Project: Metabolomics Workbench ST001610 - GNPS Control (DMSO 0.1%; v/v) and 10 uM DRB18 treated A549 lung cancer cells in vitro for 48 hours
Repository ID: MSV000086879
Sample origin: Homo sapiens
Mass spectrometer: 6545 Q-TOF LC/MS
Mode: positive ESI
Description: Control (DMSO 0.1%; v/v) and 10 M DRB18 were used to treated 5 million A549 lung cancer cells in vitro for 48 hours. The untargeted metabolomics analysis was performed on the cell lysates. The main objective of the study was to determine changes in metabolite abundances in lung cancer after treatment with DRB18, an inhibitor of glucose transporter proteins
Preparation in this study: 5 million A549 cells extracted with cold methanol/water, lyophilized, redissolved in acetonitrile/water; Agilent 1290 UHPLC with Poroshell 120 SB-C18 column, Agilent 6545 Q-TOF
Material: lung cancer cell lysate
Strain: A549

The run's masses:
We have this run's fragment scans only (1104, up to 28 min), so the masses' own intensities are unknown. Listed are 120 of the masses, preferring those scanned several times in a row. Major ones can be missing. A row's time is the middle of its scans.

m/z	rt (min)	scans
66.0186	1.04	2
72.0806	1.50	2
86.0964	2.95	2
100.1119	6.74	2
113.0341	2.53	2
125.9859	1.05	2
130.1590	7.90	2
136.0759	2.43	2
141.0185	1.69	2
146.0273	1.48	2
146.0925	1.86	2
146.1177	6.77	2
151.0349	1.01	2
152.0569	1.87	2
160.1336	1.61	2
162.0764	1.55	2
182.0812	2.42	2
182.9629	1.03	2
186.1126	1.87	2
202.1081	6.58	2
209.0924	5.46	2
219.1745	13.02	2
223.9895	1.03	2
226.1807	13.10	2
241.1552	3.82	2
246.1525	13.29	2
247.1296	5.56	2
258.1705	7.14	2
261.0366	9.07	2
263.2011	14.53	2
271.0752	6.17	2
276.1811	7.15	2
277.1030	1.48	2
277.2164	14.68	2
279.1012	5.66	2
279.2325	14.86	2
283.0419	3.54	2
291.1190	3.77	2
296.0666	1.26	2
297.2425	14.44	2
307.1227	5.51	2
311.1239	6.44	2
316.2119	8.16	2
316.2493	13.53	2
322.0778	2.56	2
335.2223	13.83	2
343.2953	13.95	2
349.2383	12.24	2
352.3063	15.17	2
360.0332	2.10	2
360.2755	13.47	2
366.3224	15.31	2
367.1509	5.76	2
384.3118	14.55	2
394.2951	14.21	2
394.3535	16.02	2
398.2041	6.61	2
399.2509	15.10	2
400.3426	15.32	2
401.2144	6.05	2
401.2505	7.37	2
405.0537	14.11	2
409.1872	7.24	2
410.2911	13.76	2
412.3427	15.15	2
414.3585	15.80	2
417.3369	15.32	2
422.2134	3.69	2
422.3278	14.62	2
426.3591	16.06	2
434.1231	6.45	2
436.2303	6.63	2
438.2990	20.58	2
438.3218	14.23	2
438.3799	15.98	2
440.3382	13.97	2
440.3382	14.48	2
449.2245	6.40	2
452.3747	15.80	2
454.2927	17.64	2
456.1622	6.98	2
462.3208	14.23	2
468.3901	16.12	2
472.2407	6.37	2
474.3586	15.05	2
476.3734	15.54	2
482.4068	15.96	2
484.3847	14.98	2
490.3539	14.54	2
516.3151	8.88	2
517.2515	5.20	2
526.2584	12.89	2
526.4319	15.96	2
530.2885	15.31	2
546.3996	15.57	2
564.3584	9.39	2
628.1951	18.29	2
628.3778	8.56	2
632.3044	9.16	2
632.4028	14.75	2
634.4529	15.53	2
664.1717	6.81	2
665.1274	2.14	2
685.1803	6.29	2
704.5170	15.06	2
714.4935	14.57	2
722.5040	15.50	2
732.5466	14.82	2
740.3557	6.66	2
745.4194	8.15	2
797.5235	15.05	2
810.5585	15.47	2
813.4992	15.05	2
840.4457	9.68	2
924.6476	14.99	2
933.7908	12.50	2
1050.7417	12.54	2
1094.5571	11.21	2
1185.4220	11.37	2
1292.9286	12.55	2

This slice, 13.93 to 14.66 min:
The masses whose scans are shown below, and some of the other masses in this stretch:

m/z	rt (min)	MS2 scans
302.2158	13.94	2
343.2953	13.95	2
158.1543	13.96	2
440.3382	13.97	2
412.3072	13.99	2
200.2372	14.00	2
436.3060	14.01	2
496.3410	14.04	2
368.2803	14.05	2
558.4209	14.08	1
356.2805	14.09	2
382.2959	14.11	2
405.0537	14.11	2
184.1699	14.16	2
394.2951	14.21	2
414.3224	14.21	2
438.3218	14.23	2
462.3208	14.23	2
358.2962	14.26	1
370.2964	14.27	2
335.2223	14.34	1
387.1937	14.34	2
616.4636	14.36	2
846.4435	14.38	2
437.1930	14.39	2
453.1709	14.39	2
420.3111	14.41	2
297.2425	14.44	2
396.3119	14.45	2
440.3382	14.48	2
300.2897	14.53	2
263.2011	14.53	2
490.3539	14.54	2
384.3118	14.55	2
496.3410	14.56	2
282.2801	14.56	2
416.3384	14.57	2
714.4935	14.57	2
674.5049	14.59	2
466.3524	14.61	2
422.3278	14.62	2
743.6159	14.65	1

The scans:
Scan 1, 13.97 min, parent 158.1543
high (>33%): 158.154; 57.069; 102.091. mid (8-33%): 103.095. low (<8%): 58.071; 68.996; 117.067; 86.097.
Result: Likely formula C9H19NO ([M+H]+, ion C9H20NO+).
Assigned peaks:
158.154: C9H20NO+ precursor
102.091: C5H12NO+
57.069: C4H9+

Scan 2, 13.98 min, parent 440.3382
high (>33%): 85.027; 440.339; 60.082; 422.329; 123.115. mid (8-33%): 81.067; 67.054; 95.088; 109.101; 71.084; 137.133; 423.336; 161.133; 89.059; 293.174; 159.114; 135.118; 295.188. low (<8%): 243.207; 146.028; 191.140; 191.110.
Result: CAR 18:2;O, C25H45NO5, [M+H]+; acylcarnitine by its class-specific fragments.
Assigned peaks:
440.339: C25H46NO5+ precursor
161.133: C12H17+
137.133: C10H17+
109.101: C8H13+
85.027: C4H5O2+
67.054: C5H7+

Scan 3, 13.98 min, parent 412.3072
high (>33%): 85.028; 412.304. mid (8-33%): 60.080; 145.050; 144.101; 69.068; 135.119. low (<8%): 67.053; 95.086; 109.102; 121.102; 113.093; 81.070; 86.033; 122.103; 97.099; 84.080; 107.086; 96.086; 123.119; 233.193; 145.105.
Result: CAR 16:2;O, C23H41NO5, [M+H]+; acylcarnitine by its class-specific fragments.
Assigned peaks:
412.304: C23H42NO5+ precursor
145.050: C6H9O4+
121.102: C9H13+
109.102: C8H13+
95.086: C7H11+
85.028: C4H5O2+
81.070: C6H9+
60.080: C3H10N+

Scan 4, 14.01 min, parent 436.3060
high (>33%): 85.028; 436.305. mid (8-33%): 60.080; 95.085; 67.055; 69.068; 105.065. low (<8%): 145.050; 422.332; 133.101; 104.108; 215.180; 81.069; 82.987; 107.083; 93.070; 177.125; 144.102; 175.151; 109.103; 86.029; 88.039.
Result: Fragments are those of a acylcarnitine. Mass fits CAR 18:4;O, C25H41NO5, as [M+H]+.
Assigned peaks:
436.305: C25H42NO5+ precursor
145.050: C6H9O4+
144.102: C7H14NO2+
133.101: C10H13+
95.085: C7H11+
93.070: C7H9+
88.039: C3H6NO2+
85.028: C4H5O2+
67.055: C5H7+
60.080: C3H10N+

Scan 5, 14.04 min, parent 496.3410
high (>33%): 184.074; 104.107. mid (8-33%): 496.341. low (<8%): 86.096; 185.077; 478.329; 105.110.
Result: LPC 16:0, C24H50NO7P, [M+H]+; lysophosphatidylcholine by its class-specific fragments. Branching and the place of the chain on the backbone are not determined.
Assigned peaks:
496.341: C24H51NO7P+ precursor
104.107: C5H14NO+
86.096: C5H12N+

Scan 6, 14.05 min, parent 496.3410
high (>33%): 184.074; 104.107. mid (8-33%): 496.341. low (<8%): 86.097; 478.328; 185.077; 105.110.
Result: LPC 16:0, C24H50NO7P, [M+H]+; lysophosphatidylcholine by its class-specific fragments. Branching and the place of the chain on the backbone are not determined.
Assigned peaks:
496.341: C24H51NO7P+ precursor
478.328: C24H49NO6P+
104.107: C5H14NO+
86.097: C5H12N+

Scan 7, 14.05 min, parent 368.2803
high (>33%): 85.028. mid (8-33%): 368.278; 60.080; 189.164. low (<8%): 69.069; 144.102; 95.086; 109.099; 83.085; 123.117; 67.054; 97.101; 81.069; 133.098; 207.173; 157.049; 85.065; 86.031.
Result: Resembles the [M+H]+ spectrum of CAR 18:2 (m/z 424.3421); the precursor differs by -C4H8. So [M+H]+ of C21H37NO4. Probably C4H8 fewer (shorter chain); the site is not known.
Assigned peaks:
368.278: C21H38NO4+ precursor
207.173: C14H23O+
189.164: C14H21+
157.049: C7H9O4+
144.102: C7H14NO2+
123.117: C9H15+
97.101: C7H13+
95.086: C7H11+
85.028: C4H5O2+
83.085: C6H11+
81.069: C6H9+
67.054: C5H7+
60.080: C3H10N+

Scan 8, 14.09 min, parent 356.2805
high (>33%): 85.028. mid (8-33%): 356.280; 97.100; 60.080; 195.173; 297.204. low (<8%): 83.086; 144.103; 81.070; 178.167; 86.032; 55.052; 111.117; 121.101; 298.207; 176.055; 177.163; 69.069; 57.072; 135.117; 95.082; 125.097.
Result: Lipid: CAR 13:1 (C20H37NO4, [M+H]+). The chain is known only by its carbons and double bonds.
Assigned peaks:
356.280: C20H38NO4+ precursor
297.204: C17H29O4+
97.100: C7H13+
85.028: C4H5O2+
83.086: C6H11+
81.070: C6H9+
60.080: C3H10N+

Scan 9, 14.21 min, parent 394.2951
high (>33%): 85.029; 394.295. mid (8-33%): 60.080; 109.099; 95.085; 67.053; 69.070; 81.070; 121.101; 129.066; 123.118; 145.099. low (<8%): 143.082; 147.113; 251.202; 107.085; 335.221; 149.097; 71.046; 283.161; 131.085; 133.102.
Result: acylcarnitine; CAR 16:3; C23H39NO4; [M+H]+. Double-bond position and branching are not determined.
Assigned peaks:
394.295: C23H40NO4+ precursor
335.221: C20H31O4+
131.085: C10H11+
121.101: C9H13+
107.085: C8H11+
95.085: C7H11+
85.029: C4H5O2+
81.070: C6H9+
69.070: C5H9+

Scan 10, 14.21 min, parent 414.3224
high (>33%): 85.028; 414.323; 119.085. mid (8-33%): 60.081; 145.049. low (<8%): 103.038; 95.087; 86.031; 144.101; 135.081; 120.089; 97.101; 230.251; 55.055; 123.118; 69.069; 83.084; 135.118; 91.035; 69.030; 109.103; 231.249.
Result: CAR 16:1;O, C23H43NO5, [M+H]+; acylcarnitine by its class-specific fragments. Only the carbons, unsaturation and extra oxygens of the chain are known.
Assigned peaks:
414.323: C23H44NO5+ precursor
145.049: C6H9O4+
144.101: C7H14NO2+
119.085: C9H11+
85.028: C4H5O2+
60.081: C3H10N+

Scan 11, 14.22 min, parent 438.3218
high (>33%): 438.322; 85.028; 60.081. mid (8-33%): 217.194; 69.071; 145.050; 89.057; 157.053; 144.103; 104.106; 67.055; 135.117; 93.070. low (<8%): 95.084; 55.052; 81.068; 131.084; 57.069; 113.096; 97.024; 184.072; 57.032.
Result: acylcarnitine; CAR 18:3;O; C25H43NO5; [M+H]+. The places of the oxygens and of any double bond are not determined.
Assigned peaks:
438.322: C25H44NO5+ precursor
217.194: C16H25+
157.053: C10H7NO+•
145.050: C6H9O4+
144.103: C7H14NO2+
135.117: C10H15+
113.096: C7H13O+
93.070: C7H9+
85.028: C4H5O2+
69.071: C5H9+
67.055: C5H7+
60.081: C3H10N+
57.069: C4H9+
57.032: C3H5O+

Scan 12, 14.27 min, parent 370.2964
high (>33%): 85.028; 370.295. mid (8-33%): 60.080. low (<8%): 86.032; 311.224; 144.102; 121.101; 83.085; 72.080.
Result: [M+H]+ of CAR 14:1, C21H39NO4 (rule-based lipid annotation). The chain is known only by its carbons and double bonds.
Assigned peaks:
370.295: C21H40NO4+ precursor
85.028: C4H5O2+
60.080: C3H10N+

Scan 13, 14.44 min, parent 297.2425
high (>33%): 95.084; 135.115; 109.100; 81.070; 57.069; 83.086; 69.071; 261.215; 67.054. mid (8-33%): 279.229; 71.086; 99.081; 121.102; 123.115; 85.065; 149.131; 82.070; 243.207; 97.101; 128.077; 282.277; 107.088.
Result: Composition C18H33O3+; not identified further.

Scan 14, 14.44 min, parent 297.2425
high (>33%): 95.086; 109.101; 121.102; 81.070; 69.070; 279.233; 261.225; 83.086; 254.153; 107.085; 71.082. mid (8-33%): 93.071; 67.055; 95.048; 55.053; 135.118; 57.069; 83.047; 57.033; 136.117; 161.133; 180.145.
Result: Composition C18H33O3+; not identified further.
Assigned peaks:
279.233: C18H31O2+
161.133: C12H17+
121.102: C9H13+
109.101: C8H13+
107.085: C8H11+
95.086: C7H11+
95.048: C6H7O+
83.086: C6H11+
81.070: C6H9+
69.070: C5H9+
57.069: C4H9+
57.033: C3H5O+

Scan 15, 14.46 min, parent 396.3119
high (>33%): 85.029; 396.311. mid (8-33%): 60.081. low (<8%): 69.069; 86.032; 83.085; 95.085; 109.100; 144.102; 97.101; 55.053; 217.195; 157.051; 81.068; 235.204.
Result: [M+H]+ of CAR 16:2, C23H41NO4 (rule-based lipid annotation). Double-bond position and branching are not determined.
Assigned peaks:
396.311: C23H42NO4+ precursor
85.029: C4H5O2+
69.069: C5H9+
60.081: C3H10N+

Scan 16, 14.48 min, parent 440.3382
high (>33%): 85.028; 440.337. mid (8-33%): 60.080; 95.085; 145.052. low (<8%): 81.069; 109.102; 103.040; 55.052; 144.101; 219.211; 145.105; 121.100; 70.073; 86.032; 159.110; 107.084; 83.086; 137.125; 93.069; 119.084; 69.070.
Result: Level 3: CAR 18:2;O | C25H45NO5 | [M+H]+. Only the carbons, unsaturation and extra oxygens of the chain are known.
Assigned peaks:
440.337: C25H46NO5+ precursor
95.085: C7H11+
85.028: C4H5O2+
81.069: C6H9+
60.080: C3H10N+

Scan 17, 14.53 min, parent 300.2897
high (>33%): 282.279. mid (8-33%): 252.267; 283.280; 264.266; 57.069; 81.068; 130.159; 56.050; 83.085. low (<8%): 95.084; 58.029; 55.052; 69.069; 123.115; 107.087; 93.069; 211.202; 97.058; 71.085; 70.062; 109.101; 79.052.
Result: Composition C18H38NO2+; not identified further.
Assigned peaks:
282.279: C18H36NO+
130.159: C8H20N+
109.101: C8H13+
93.069: C7H9+
83.085: C6H11+
71.085: C5H11+
69.069: C5H9+
58.029: C2H4NO+
57.069: C4H9+
56.050: C3H6N+

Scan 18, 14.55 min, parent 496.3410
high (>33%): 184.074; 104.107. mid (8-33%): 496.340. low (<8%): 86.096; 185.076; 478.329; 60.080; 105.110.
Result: Lipid: LPC 16:0 (C24H50NO7P, [M+H]+). The spectrum gives chain length, not branching or attachment site.
Assigned peaks:
496.340: C24H51NO7P+ precursor
478.329: C24H49NO6P+
184.074: C5H15NO4P+
104.107: C5H14NO+
86.096: C5H12N+

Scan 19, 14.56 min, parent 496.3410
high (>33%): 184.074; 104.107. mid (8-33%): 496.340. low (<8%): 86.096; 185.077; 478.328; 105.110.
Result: [M+H]+ of LPC 16:0, C24H50NO7P (rule-based lipid annotation). The spectrum gives chain length, not branching or attachment site.
Assigned peaks:
496.340: C24H51NO7P+ precursor
478.328: C24H49NO6P+
104.107: C5H14NO+
86.096: C5H12N+

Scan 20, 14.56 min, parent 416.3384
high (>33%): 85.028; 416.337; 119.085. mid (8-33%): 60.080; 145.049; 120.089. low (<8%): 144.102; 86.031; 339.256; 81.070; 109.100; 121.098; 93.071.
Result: CAR 16:0;O, C23H45NO5, [M+H]+; acylcarnitine by its class-specific fragments. Only the carbons, unsaturation and extra oxygens of the chain are known.
Assigned peaks:
416.337: C23H46NO5+ precursor
145.049: C6H9O4+
144.102: C7H14NO2+
119.085: C9H11+
85.028: C4H5O2+
60.080: C3H10N+

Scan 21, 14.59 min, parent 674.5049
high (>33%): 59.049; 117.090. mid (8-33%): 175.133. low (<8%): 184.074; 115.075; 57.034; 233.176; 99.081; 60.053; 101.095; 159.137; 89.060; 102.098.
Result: C33H68O12, seen as [M+NH4]+; assigned to PPG (11), CC(O)COC(C)COC(C)COC(C)COC(C)COC(C)COC(C)COC(C)COC(C)COC(C)COC(C)CO. Class: Organooxygen compounds.
Candidates for C33H68O12 [M+NH4]+, with the chance of each:
PPG (11), CC(O)COC(C)COC(C)COC(C)COC(C)COC(C)COC(C)COC(C)COC(C)COC(C)COC(C)CO, p=94%
not listed, p=6%
Assigned peaks:
175.133: C9H19O3+
117.090: C6H13O2+
115.075: C6H11O2+
59.049: C3H7O+
57.034: C3H5O+

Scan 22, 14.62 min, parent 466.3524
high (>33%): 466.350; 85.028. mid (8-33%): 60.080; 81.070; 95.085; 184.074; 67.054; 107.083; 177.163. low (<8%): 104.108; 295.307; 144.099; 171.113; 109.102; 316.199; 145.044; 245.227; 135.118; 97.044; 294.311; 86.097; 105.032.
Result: Level 3: CAR 20:3;O | C27H47NO5 | [M+H]+.
Assigned peaks:
466.350: C27H48NO5+ precursor
245.227: C18H29+
177.163: C13H21+
109.102: C8H13+
105.032: C7H5O+
95.085: C7H11+
86.097: C5H12N+
85.028: C4H5O2+
81.070: C6H9+
67.054: C5H7+
60.080: C3H10N+

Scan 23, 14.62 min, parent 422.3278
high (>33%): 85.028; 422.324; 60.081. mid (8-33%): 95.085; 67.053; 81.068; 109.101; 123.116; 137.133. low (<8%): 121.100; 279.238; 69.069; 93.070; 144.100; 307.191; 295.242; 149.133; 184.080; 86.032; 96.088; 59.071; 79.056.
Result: Level 3: CAR 18:3 | C25H43NO4 | [M+H]+. Double-bond position and branching are not determined.
Assigned peaks:
422.324: C25H44NO4+ precursor
137.133: C10H17+
123.116: C9H15+
121.100: C9H13+
109.101: C8H13+
95.085: C7H11+
93.070: C7H9+
85.028: C4H5O2+
69.069: C5H9+
67.053: C5H7+
60.081: C3H10N+

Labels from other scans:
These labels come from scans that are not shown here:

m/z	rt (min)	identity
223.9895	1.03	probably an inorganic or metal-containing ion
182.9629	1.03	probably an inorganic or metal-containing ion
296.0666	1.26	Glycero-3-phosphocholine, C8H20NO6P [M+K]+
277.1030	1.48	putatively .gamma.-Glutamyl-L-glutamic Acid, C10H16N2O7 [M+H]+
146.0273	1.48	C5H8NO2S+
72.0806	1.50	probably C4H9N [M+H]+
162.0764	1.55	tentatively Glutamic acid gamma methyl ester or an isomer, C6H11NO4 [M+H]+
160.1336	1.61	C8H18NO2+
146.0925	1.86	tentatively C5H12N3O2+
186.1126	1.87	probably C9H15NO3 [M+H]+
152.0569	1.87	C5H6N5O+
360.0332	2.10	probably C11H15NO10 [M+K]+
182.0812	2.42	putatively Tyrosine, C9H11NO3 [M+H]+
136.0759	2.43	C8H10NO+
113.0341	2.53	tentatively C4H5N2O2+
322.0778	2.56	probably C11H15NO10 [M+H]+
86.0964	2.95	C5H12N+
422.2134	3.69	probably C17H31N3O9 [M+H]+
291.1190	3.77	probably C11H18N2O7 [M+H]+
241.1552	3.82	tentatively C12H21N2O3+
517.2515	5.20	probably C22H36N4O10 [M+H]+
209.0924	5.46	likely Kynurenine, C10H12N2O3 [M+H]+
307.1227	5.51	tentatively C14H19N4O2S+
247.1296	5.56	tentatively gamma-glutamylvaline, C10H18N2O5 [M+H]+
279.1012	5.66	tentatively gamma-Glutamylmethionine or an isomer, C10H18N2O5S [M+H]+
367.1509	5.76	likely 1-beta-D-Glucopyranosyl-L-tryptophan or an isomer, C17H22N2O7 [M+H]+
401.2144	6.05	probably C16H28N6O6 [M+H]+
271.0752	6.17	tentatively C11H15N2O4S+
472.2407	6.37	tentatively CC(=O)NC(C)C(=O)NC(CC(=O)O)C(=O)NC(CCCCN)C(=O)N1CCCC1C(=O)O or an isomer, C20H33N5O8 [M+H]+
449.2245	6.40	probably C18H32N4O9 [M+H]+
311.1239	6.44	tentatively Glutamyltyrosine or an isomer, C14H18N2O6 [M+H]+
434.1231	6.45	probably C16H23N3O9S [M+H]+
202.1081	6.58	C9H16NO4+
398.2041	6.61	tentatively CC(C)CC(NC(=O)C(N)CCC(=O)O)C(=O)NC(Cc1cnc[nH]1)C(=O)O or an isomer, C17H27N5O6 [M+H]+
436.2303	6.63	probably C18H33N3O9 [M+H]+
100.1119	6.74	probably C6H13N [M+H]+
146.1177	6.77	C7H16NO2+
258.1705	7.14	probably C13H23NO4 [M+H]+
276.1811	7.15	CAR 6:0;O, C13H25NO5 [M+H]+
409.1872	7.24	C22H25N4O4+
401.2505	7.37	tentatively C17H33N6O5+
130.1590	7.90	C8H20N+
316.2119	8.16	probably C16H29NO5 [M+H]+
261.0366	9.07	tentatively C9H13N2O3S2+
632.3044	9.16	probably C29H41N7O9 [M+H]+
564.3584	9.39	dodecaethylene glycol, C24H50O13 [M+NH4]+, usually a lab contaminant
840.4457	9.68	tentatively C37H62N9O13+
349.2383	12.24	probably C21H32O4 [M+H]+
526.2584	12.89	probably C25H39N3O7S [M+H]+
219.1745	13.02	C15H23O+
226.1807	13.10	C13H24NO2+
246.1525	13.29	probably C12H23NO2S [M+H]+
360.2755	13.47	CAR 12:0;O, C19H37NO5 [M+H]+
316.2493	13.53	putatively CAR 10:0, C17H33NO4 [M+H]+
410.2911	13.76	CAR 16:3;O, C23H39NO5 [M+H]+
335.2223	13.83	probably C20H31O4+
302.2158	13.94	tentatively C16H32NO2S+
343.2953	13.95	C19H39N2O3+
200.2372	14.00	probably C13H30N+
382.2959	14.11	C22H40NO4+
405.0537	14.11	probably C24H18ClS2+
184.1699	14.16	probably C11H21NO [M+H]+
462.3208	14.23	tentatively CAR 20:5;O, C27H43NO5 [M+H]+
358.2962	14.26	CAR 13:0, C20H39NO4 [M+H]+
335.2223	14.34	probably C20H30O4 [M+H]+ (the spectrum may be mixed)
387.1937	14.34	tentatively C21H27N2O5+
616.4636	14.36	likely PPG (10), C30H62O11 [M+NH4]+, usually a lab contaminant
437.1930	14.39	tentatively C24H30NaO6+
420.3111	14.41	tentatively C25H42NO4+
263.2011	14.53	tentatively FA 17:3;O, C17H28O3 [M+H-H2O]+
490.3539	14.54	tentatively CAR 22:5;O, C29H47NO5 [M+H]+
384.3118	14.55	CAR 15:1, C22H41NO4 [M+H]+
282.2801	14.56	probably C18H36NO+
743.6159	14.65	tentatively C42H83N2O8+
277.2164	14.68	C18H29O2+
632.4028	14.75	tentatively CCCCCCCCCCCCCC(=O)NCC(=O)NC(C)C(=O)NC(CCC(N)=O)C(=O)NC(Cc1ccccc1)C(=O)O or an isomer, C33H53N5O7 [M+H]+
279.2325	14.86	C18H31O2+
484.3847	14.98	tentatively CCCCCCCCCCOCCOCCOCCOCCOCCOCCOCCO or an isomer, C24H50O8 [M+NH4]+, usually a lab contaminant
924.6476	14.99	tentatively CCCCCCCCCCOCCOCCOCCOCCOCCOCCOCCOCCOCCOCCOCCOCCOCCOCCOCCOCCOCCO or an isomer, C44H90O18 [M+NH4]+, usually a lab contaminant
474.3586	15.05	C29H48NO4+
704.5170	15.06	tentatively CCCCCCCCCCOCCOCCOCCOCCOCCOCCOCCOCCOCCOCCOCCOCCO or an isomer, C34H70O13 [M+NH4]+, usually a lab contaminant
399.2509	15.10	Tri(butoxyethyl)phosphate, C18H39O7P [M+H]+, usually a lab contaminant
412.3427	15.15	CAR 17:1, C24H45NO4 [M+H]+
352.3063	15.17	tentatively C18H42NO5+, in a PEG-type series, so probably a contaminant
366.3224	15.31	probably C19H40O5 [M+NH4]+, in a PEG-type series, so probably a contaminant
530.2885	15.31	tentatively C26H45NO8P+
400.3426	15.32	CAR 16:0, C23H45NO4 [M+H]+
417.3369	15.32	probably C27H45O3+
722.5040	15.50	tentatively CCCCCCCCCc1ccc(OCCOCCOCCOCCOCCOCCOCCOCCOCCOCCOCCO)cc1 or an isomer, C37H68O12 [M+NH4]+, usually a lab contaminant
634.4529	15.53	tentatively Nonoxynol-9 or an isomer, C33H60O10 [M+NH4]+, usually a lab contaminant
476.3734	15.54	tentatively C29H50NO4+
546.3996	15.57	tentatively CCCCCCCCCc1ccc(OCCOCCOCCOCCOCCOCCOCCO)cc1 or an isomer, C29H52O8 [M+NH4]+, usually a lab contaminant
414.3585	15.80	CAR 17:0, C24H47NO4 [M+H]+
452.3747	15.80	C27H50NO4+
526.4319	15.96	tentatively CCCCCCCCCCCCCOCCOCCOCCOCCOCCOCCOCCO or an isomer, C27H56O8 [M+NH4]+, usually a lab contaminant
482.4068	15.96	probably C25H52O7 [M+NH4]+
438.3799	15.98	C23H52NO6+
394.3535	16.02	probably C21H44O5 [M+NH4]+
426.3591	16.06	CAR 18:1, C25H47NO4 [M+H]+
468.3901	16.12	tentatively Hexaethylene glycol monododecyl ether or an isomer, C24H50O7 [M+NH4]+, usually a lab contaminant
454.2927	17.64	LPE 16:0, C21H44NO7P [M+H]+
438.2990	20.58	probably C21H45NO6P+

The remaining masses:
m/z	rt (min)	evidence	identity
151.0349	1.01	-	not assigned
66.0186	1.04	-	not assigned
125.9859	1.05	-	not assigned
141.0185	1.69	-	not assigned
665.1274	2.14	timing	probably [2M+Na]+ of the molecule that gives 360.0332 (C11H15NO10)
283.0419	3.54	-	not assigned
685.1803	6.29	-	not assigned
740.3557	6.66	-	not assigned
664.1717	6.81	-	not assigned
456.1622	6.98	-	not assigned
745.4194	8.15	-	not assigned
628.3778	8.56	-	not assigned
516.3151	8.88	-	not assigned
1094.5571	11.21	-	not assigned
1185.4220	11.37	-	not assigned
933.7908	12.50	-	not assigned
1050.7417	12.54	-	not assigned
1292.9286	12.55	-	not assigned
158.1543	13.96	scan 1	probably C9H19NO [M+H]+
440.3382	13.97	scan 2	CAR 18:2;O, C25H45NO5 [M+H]+
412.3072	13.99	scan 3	CAR 16:2;O, C23H41NO5 [M+H]+
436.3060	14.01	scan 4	CAR 18:4;O, C25H41NO5 [M+H]+
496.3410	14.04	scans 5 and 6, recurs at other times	LPC 16:0, C24H50NO7P [M+H]+ (perhaps background, or a peak's tail)
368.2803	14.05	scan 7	probably C21H37NO4 [M+H]+
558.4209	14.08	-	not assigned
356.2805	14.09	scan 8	CAR 13:1, C20H37NO4 [M+H]+
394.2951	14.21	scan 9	CAR 16:3, C23H39NO4 [M+H]+
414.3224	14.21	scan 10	CAR 16:1;O, C23H43NO5 [M+H]+
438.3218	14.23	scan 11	CAR 18:3;O, C25H43NO5 [M+H]+
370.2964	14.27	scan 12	CAR 14:1, C21H39NO4 [M+H]+
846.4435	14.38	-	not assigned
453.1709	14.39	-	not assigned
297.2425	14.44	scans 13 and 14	probably C18H33O3+
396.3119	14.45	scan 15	CAR 16:2, C23H41NO4 [M+H]+
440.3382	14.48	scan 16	CAR 18:2;O, C25H45NO5 [M+H]+
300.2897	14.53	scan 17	C18H38NO2+
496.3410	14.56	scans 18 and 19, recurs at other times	LPC 16:0, C24H50NO7P [M+H]+ (perhaps background, or a peak's tail)
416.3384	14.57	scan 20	CAR 16:0;O, C23H45NO5 [M+H]+
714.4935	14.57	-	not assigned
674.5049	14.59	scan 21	PPG (11), C33H68O12 [M+NH4]+, usually a lab contaminant
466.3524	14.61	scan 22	CAR 20:3;O, C27H47NO5 [M+H]+
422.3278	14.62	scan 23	CAR 18:3, C25H43NO4 [M+H]+
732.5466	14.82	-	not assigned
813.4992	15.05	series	likely a PEG-type polymer or detergent, in a series 44.026 Da apart in neutral mass
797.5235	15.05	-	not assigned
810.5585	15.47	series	likely a PEG-type polymer or detergent, in a series 44.026 Da apart in neutral mass
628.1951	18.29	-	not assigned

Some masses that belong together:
- At 2.10 min, 2 masses probably come from one molecule, C11H15NO10: 360.0332 [M+K]+ and 665.1274 [2M+Na]+.